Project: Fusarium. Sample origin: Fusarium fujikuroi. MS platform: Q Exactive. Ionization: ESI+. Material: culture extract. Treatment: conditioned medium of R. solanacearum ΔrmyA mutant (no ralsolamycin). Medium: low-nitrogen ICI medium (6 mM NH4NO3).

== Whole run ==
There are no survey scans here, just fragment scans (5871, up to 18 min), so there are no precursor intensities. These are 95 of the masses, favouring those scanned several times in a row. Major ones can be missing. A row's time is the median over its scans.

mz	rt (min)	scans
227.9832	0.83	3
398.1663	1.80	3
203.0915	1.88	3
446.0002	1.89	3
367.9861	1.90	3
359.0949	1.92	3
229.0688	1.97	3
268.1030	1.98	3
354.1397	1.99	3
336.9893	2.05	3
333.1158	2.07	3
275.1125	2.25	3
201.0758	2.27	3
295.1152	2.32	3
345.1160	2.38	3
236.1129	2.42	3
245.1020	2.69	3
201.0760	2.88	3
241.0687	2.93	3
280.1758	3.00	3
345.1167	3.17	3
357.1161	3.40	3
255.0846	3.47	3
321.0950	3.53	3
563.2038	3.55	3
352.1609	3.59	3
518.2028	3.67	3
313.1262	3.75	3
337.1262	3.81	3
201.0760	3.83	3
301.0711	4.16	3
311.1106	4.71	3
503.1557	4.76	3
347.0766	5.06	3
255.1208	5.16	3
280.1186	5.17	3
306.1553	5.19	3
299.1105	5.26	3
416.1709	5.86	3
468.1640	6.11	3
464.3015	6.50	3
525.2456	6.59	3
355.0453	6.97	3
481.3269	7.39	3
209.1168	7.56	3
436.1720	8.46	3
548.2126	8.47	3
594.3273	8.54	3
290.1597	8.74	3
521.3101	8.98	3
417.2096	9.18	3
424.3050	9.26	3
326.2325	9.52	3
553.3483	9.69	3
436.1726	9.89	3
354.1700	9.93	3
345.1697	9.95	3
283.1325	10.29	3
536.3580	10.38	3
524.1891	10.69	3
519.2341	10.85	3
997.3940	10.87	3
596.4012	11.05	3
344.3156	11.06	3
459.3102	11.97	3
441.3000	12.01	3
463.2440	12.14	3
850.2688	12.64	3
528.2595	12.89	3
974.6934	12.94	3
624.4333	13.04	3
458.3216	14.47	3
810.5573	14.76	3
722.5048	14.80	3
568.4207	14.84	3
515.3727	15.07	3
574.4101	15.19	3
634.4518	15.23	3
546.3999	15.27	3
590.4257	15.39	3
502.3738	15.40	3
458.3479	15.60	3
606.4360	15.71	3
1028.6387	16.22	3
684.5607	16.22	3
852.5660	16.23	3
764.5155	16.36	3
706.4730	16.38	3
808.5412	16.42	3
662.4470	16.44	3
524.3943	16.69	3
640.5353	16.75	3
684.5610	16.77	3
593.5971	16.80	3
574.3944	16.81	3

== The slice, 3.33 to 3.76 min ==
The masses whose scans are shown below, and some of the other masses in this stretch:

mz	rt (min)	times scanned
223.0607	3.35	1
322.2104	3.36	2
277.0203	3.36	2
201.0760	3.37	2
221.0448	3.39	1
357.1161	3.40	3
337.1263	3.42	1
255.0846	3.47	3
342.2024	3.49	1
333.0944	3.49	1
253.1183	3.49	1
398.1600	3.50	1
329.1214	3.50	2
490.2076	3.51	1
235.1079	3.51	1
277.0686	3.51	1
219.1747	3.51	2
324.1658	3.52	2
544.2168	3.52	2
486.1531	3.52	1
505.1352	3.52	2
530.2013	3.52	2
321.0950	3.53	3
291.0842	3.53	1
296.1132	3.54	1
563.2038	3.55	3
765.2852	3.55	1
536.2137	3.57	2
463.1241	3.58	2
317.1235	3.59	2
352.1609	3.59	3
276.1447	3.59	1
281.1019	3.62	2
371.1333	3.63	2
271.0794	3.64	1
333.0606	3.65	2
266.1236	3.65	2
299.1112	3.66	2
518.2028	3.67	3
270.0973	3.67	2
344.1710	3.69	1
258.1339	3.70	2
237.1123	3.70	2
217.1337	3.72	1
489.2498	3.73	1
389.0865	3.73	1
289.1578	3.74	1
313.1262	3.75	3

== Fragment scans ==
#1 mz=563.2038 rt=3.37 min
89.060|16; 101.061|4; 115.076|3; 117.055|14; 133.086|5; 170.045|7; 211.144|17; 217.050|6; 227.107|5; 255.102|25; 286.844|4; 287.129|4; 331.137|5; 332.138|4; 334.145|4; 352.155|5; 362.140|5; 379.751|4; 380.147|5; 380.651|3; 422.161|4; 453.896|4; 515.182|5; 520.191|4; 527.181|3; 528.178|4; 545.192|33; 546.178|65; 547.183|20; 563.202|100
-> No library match. Candidate ion formulas, none certain: C30H31N2O9+, score 0.35. Low-mass fragments fit 133.086 C6H13O3+, 117.055 C5H9O3+, 115.076 C6H11O2+, 101.061 C5H9O2+, 89.060 C4H9O2+.

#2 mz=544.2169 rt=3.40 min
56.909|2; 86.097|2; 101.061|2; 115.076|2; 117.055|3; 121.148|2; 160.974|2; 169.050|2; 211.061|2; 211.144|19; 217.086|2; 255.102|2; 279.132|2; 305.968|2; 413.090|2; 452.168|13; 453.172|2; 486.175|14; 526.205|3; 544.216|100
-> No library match. No formula scored well. Low-mass fragments fit 117.055 C5H9O3+, 101.061 C5H9O2+, 86.097 C5H12N+.

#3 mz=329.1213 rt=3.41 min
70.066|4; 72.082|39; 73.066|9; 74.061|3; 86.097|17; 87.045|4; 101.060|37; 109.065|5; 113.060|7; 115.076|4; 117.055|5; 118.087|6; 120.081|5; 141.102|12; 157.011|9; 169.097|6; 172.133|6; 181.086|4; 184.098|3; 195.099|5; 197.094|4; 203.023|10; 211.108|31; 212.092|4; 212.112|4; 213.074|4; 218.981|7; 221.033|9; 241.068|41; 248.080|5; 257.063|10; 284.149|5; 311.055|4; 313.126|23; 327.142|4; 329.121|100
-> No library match. No formula scored well. Low-mass fragments fit 120.081 C8H10N+, 118.087 C5H12NO2+, 117.055 C5H9O3+, 115.076 C6H11O2+, 113.060 C6H9O2+, 109.065 C7H9O+, 101.060 C5H9O2+, 87.045 C4H7O2+, 86.097 C5H12N+, 74.061 C3H8NO+, 73.066 C4H9O+, 70.066 C4H8N+.

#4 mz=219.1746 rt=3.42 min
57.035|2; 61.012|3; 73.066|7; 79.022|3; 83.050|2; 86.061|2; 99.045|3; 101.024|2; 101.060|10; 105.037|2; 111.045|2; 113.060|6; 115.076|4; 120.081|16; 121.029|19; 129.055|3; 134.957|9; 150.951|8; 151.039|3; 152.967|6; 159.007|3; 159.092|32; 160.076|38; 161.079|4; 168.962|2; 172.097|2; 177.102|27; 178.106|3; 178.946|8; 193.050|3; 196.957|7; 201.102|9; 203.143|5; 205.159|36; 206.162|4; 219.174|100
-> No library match. No formula scored well. Low-mass fragments fit 83.050 C5H7O+, 73.066 C4H9O+.

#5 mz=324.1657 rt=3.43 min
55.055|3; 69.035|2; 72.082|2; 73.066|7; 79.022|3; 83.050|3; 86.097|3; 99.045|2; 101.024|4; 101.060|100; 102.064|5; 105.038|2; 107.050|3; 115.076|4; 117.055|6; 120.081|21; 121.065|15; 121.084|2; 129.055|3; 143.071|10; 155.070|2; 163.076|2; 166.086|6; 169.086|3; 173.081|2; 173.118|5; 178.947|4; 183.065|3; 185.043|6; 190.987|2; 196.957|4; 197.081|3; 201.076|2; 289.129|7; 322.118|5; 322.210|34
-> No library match. No formula scored well. Low-mass fragments fit 121.065 C8H9O+, 120.081 C8H10N+, 117.055 C5H9O3+, 101.060 C5H9O2+, 73.066 C4H9O+.

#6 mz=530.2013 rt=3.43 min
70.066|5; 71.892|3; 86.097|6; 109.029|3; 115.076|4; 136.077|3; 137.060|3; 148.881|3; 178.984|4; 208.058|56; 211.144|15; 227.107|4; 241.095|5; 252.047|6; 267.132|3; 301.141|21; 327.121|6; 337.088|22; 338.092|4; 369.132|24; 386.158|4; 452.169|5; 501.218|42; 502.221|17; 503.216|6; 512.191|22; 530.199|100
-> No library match. No formula scored well. Low-mass fragments fit 115.076 C6H11O2+, 109.029 C6H5O2+, 86.097 C5H12N+, 70.066 C4H8N+.

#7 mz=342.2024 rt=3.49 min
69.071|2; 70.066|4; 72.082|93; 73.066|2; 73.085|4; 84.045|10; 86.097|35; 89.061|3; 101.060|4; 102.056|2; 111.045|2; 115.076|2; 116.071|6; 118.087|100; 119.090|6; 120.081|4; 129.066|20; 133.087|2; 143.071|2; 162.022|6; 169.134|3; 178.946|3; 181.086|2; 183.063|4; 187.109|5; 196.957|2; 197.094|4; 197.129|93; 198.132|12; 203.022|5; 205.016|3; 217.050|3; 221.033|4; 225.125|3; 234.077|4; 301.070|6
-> The ion is C16H28N3O5+.
Peak assignments: m/z 70.066 C4H8N+ | m/z 72.082 C4H10N+ | m/z 84.045 C4H6NO+ | m/z 86.097 C5H12N+ | m/z 116.071 C5H10NO2+ | m/z 118.087 C5H12NO2+ | m/z 129.066 C5H9N2O2+ | m/z 187.109 C8H15N2O3+ (C8H13NO2 lost) | m/z 197.129 C10H17N2O2+ (C6H11NO3 lost)

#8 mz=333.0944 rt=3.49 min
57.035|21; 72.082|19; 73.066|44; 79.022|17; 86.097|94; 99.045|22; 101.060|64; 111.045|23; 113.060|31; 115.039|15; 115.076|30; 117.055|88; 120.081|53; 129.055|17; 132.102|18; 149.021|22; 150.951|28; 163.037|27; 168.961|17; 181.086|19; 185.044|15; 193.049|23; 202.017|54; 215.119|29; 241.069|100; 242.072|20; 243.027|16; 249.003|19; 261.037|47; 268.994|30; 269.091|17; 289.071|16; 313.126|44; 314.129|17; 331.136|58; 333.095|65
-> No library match. No formula scored well. Low-mass fragments fit 132.102 C6H14NO2+, 129.055 C6H9O3+, 120.081 C8H10N+, 117.055 C5H9O3+, 115.076 C6H11O2+, 115.039 C5H7O3+, 113.060 C6H9O2+, 111.045 C6H7O2+, 101.060 C5H9O2+, 99.045 C5H7O2+, 86.097 C5H12N+, 73.066 C4H9O+, 72.082 C4H10N+.

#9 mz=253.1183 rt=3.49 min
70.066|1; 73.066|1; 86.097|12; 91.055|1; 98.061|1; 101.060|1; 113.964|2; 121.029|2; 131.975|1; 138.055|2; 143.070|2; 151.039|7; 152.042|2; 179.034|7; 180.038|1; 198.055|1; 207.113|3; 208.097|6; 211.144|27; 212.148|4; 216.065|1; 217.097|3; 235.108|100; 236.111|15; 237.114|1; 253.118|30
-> Ion C12H17N2O4+; neutral C12H16N2O4, RDBE 6; structure open.
Peak assignments: m/z 86.097 C5H12N+ (C7H5NO4 lost) | m/z 151.039 C8H7O3+ (C4H10N2O lost) | m/z 179.034 C9H7O4+ (C3H10N2 lost) | m/z 208.097 C11H14NO3+ (CH3NO lost) | m/z 235.108 C12H15N2O3+ (H2O lost) | m/z 253.118 C12H17N2O4+ precursor

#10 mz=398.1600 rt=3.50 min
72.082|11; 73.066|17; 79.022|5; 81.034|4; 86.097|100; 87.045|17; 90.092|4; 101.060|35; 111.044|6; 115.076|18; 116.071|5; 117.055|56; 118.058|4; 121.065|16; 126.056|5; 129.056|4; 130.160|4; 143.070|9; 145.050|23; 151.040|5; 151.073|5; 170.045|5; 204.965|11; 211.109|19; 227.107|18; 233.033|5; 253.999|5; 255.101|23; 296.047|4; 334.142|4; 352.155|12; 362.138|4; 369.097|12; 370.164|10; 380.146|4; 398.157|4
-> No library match. No formula scored well. Losses from the precursor: CH2O2 to 352.155. Low-mass fragments fit 117.055 C5H9O3+, 116.071 C5H10NO2+, 115.076 C6H11O2+, 111.044 C6H7O2+, 101.060 C5H9O2+, 87.045 C4H7O2+, 86.097 C5H12N+, 73.066 C4H9O+, 72.082 C4H10N+.

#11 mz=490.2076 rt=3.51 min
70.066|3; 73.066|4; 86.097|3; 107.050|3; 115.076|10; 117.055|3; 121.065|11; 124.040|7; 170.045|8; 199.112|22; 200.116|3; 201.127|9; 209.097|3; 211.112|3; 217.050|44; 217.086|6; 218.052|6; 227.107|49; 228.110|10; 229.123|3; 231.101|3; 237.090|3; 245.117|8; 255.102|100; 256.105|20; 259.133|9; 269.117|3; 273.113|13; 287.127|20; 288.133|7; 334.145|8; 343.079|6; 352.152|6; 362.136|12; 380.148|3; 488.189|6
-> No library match. No formula scored well. Low-mass fragments fit 124.040 C6H6NO2+, 115.076 C6H11O2+.

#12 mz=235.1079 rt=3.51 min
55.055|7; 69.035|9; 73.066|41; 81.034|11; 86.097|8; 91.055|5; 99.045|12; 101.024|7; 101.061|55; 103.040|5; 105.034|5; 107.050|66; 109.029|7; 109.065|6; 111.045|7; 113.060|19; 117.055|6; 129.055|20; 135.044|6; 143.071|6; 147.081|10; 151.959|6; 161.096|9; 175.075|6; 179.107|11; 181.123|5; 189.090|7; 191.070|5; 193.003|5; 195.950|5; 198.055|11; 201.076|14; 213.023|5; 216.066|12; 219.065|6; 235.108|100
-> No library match. Candidate ion formulas, none certain: C12H15N2O3+, score 0.54. Top candidate: [M+H]+ of C12H14N2O3. Under C12H15N2O3+: peaks explained: 191.070 C11H11O3+, 179.107 C11H15O2+, 161.096 C11H13O+, 147.081 C10H11O+, 143.071 C7H11O3+, 135.044 C8H7O2+, 129.055 C6H9O3+, 117.055 C5H9O3+, 113.060 C6H9O2+, 111.045 C6H7O2+, 109.065 C7H9O+, 109.029 C6H5O2+, 107.050 C7H7O+, 105.034 C7H5O+, 103.040 C4H7O3+, 101.061 C5H9O2+, 101.024 C4H5O3+, 99.045 C5H7O2+, 91.055 C7H7+, 81.034 C5H5O+, 73.066 C4H9O+, 69.035 C4H5O+, 55.055 C4H7+.

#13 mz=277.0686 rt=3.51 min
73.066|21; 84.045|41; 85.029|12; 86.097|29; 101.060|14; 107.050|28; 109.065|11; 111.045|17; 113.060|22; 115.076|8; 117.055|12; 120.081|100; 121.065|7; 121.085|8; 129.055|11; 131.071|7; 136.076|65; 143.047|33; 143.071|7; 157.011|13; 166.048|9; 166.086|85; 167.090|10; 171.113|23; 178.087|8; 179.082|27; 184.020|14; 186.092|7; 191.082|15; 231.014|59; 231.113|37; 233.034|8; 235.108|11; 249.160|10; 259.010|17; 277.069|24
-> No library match. No formula scored well. Low-mass fragments fit 129.055 C6H9O3+, 121.065 C8H9O+, 117.055 C5H9O3+, 115.076 C6H11O2+, 113.060 C6H9O2+, 111.045 C6H7O2+, 109.065 C7H9O+, 107.050 C7H7O+, 101.060 C5H9O2+, 86.097 C5H12N+, 85.029 C4H5O2+, 84.045 C4H6NO+.

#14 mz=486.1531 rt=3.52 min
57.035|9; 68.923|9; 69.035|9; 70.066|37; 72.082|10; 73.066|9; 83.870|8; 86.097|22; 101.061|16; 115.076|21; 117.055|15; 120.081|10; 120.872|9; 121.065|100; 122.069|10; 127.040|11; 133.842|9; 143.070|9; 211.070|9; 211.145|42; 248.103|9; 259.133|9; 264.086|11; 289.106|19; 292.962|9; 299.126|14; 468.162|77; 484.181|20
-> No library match. No formula scored well. Low-mass fragments fit 127.040 C6H7O3+, 121.065 C8H9O+, 120.081 C8H10N+, 117.055 C5H9O3+, 115.076 C6H11O2+, 101.061 C5H9O2+, 86.097 C5H12N+.

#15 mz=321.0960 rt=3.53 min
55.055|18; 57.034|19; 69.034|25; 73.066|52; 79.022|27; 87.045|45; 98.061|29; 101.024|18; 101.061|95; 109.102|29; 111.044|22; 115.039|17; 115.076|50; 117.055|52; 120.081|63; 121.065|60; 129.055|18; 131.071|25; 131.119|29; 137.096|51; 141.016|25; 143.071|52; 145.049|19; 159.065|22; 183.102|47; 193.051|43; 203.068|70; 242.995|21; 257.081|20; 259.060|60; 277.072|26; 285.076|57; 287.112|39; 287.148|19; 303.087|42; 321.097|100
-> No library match. Candidate ion formulas, none certain: C10H18N4O6P+, score 0.16. Losses from the precursor: H2O to 303.087, 2 H2O to 285.076, CH2O2 + H2O to 257.081. Low-mass fragments fit 143.071 C7H11O3+, 137.096 C9H13O+, 131.119 C6H15N2O+, 131.071 C6H11O3+, 129.055 C6H9O3+, 121.065 C8H9O+, 120.081 C8H10N+, 117.055 C5H9O3+, 115.076 C6H11O2+, 115.039 C5H7O3+, 111.044 C6H7O2+, 109.102 C8H13+, 101.061 C5H9O2+, 101.024 C4H5O3+, 98.061 C5H8NO+, 87.045 C4H7O2+, 73.066 C4H9O+, 69.034 C4H5O+.

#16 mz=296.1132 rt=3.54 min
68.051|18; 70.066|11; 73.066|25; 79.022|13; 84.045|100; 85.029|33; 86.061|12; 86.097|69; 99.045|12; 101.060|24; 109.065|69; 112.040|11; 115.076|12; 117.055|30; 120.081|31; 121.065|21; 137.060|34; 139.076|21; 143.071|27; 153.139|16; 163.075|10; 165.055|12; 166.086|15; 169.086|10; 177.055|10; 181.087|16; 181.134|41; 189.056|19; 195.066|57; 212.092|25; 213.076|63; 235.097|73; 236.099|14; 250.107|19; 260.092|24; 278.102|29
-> Ion C14H18NO6+, likely [M+H]+ of C14H17NO6; structure open.
Peak assignments: m/z 68.051 C4H6N+ | m/z 70.066 C4H8N+ | m/z 73.066 C4H9O+ | m/z 84.045 C4H6NO+ | m/z 85.029 C4H5O2+ | m/z 86.061 C4H8NO+ | m/z 86.097 C5H12N+ | m/z 99.045 C5H7O2+ (C9H11NO4 lost) | m/z 101.060 C5H9O2+ (C9H9NO4 lost) | m/z 109.065 C7H9O+ (C7H9NO5 lost) | m/z 112.040 C5H6NO2+ (C9H12O4 lost) | m/z 115.076 C6H11O2+ (C8H7NO4 lost) | m/z 117.055 C5H9O3+ (C9H9NO3 lost) | m/z 120.081 C8H10N+ (C6H8O6 lost) | m/z 121.065 C8H9O+ (C6H9NO5 lost) | m/z 137.060 C8H9O2+ (C6H9NO4 lost) | m/z 139.076 C8H11O2+ (C6H7NO4 lost) | m/z 143.071 C7H11O3+ (C7H7NO3 lost) | m/z 163.075 C10H11O2+ (C4H7NO4 lost) | m/z 165.055 C9H9O3+ (C5H9NO3 lost) | m/z 166.086 C9H12NO2+ (C5H6O4 lost) | m/z 169.086 C9H13O3+ (C5H5NO3 lost) | m/z 177.055 C10H9O3+ (C4H9NO3 lost) | m/z 181.087 C10H13O3+ (C4H5NO3 lost) | m/z 189.056 C11H9O3+ (C3H9NO3 lost) | m/z 195.066 C10H11O4+ (C4H7NO2 lost) | m/z 212.092 C10H14NO4+ (C4H4O2 lost) | m/z 213.076 C10H13O5+ (C4H5NO lost) | m/z 235.097 C13H15O4+ (CH3NO2 lost) | m/z 260.092 C14H14NO4+ (2 H2O lost) | m/z 278.102 C14H16NO5+ (H2O lost)

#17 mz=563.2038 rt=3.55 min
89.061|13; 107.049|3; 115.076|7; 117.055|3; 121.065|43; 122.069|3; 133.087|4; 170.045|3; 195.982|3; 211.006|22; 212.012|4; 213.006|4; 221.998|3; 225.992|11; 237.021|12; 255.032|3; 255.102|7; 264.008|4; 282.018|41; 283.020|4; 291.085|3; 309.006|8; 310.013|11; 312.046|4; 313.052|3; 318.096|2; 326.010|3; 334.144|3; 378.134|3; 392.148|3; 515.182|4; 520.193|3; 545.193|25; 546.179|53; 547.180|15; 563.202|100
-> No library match. Candidate ion formulas, none certain: C25H36N2NaO9S+, score 0.09. Losses from the precursor: NH3 to 546.179. Low-mass fragments fit 133.087 C6H13O3+, 121.065 C8H9O+, 117.055 C5H9O3+, 115.076 C6H11O2+, 107.049 C7H7O+, 89.061 C4H9O2+.

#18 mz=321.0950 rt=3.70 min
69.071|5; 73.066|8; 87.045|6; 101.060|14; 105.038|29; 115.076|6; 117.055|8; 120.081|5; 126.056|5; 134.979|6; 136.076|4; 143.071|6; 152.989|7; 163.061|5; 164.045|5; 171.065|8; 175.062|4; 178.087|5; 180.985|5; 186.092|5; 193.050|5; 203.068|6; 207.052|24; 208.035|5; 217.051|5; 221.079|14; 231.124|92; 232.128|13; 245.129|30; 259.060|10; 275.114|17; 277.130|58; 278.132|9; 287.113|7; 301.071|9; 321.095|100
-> The ion is C14H18NaO7+. Another ion of the same compound would help confirm this. Some main peaks are unassigned, so the spectrum may be mixed.

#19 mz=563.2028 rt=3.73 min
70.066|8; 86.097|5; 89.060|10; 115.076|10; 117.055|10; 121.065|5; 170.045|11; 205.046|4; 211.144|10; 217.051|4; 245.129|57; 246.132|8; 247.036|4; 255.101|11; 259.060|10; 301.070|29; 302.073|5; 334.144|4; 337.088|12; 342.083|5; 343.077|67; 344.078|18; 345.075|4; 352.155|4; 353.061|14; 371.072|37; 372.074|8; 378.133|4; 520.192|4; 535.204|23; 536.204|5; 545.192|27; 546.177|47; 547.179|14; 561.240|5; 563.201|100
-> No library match. No formula scored well. Losses from the precursor: NH3 to 546.177. Low-mass fragments fit 121.065 C8H9O+, 117.055 C5H9O3+, 115.076 C6H11O2+, 89.060 C4H9O2+, 86.097 C5H12N+, 70.066 C4H8N+.

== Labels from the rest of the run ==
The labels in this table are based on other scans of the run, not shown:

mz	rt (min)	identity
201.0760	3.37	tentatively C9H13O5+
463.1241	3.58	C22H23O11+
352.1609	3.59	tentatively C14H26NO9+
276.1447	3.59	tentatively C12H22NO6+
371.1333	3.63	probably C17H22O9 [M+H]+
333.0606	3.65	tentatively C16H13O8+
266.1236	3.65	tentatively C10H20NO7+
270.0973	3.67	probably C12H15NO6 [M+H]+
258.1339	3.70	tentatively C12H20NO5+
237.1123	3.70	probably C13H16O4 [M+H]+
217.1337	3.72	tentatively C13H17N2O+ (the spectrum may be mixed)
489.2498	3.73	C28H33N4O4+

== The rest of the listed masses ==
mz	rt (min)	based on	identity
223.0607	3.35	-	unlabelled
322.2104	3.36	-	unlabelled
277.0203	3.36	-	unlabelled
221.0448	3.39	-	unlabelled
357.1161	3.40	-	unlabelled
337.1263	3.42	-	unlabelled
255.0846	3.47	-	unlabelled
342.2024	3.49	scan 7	C16H28N3O5+
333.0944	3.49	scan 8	unlabelled
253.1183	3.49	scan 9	C12H17N2O4+
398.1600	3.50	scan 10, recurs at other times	unlabelled (perhaps background, or a peak's tail)
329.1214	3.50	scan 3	unlabelled
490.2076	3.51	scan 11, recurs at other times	unlabelled (perhaps background, or a peak's tail)
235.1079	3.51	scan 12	unlabelled
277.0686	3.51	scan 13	unlabelled
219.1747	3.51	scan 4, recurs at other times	unlabelled (perhaps background, or a peak's tail)
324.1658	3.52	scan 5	unlabelled
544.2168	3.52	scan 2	unlabelled
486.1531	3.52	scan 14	unlabelled
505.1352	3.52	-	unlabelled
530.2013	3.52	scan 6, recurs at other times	unlabelled (perhaps background, or a peak's tail)
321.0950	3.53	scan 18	probably C14H18NaO7+ (the spectrum may be mixed)
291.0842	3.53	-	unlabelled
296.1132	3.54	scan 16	probably C14H17NO6 [M+H]+
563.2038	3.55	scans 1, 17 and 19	unlabelled
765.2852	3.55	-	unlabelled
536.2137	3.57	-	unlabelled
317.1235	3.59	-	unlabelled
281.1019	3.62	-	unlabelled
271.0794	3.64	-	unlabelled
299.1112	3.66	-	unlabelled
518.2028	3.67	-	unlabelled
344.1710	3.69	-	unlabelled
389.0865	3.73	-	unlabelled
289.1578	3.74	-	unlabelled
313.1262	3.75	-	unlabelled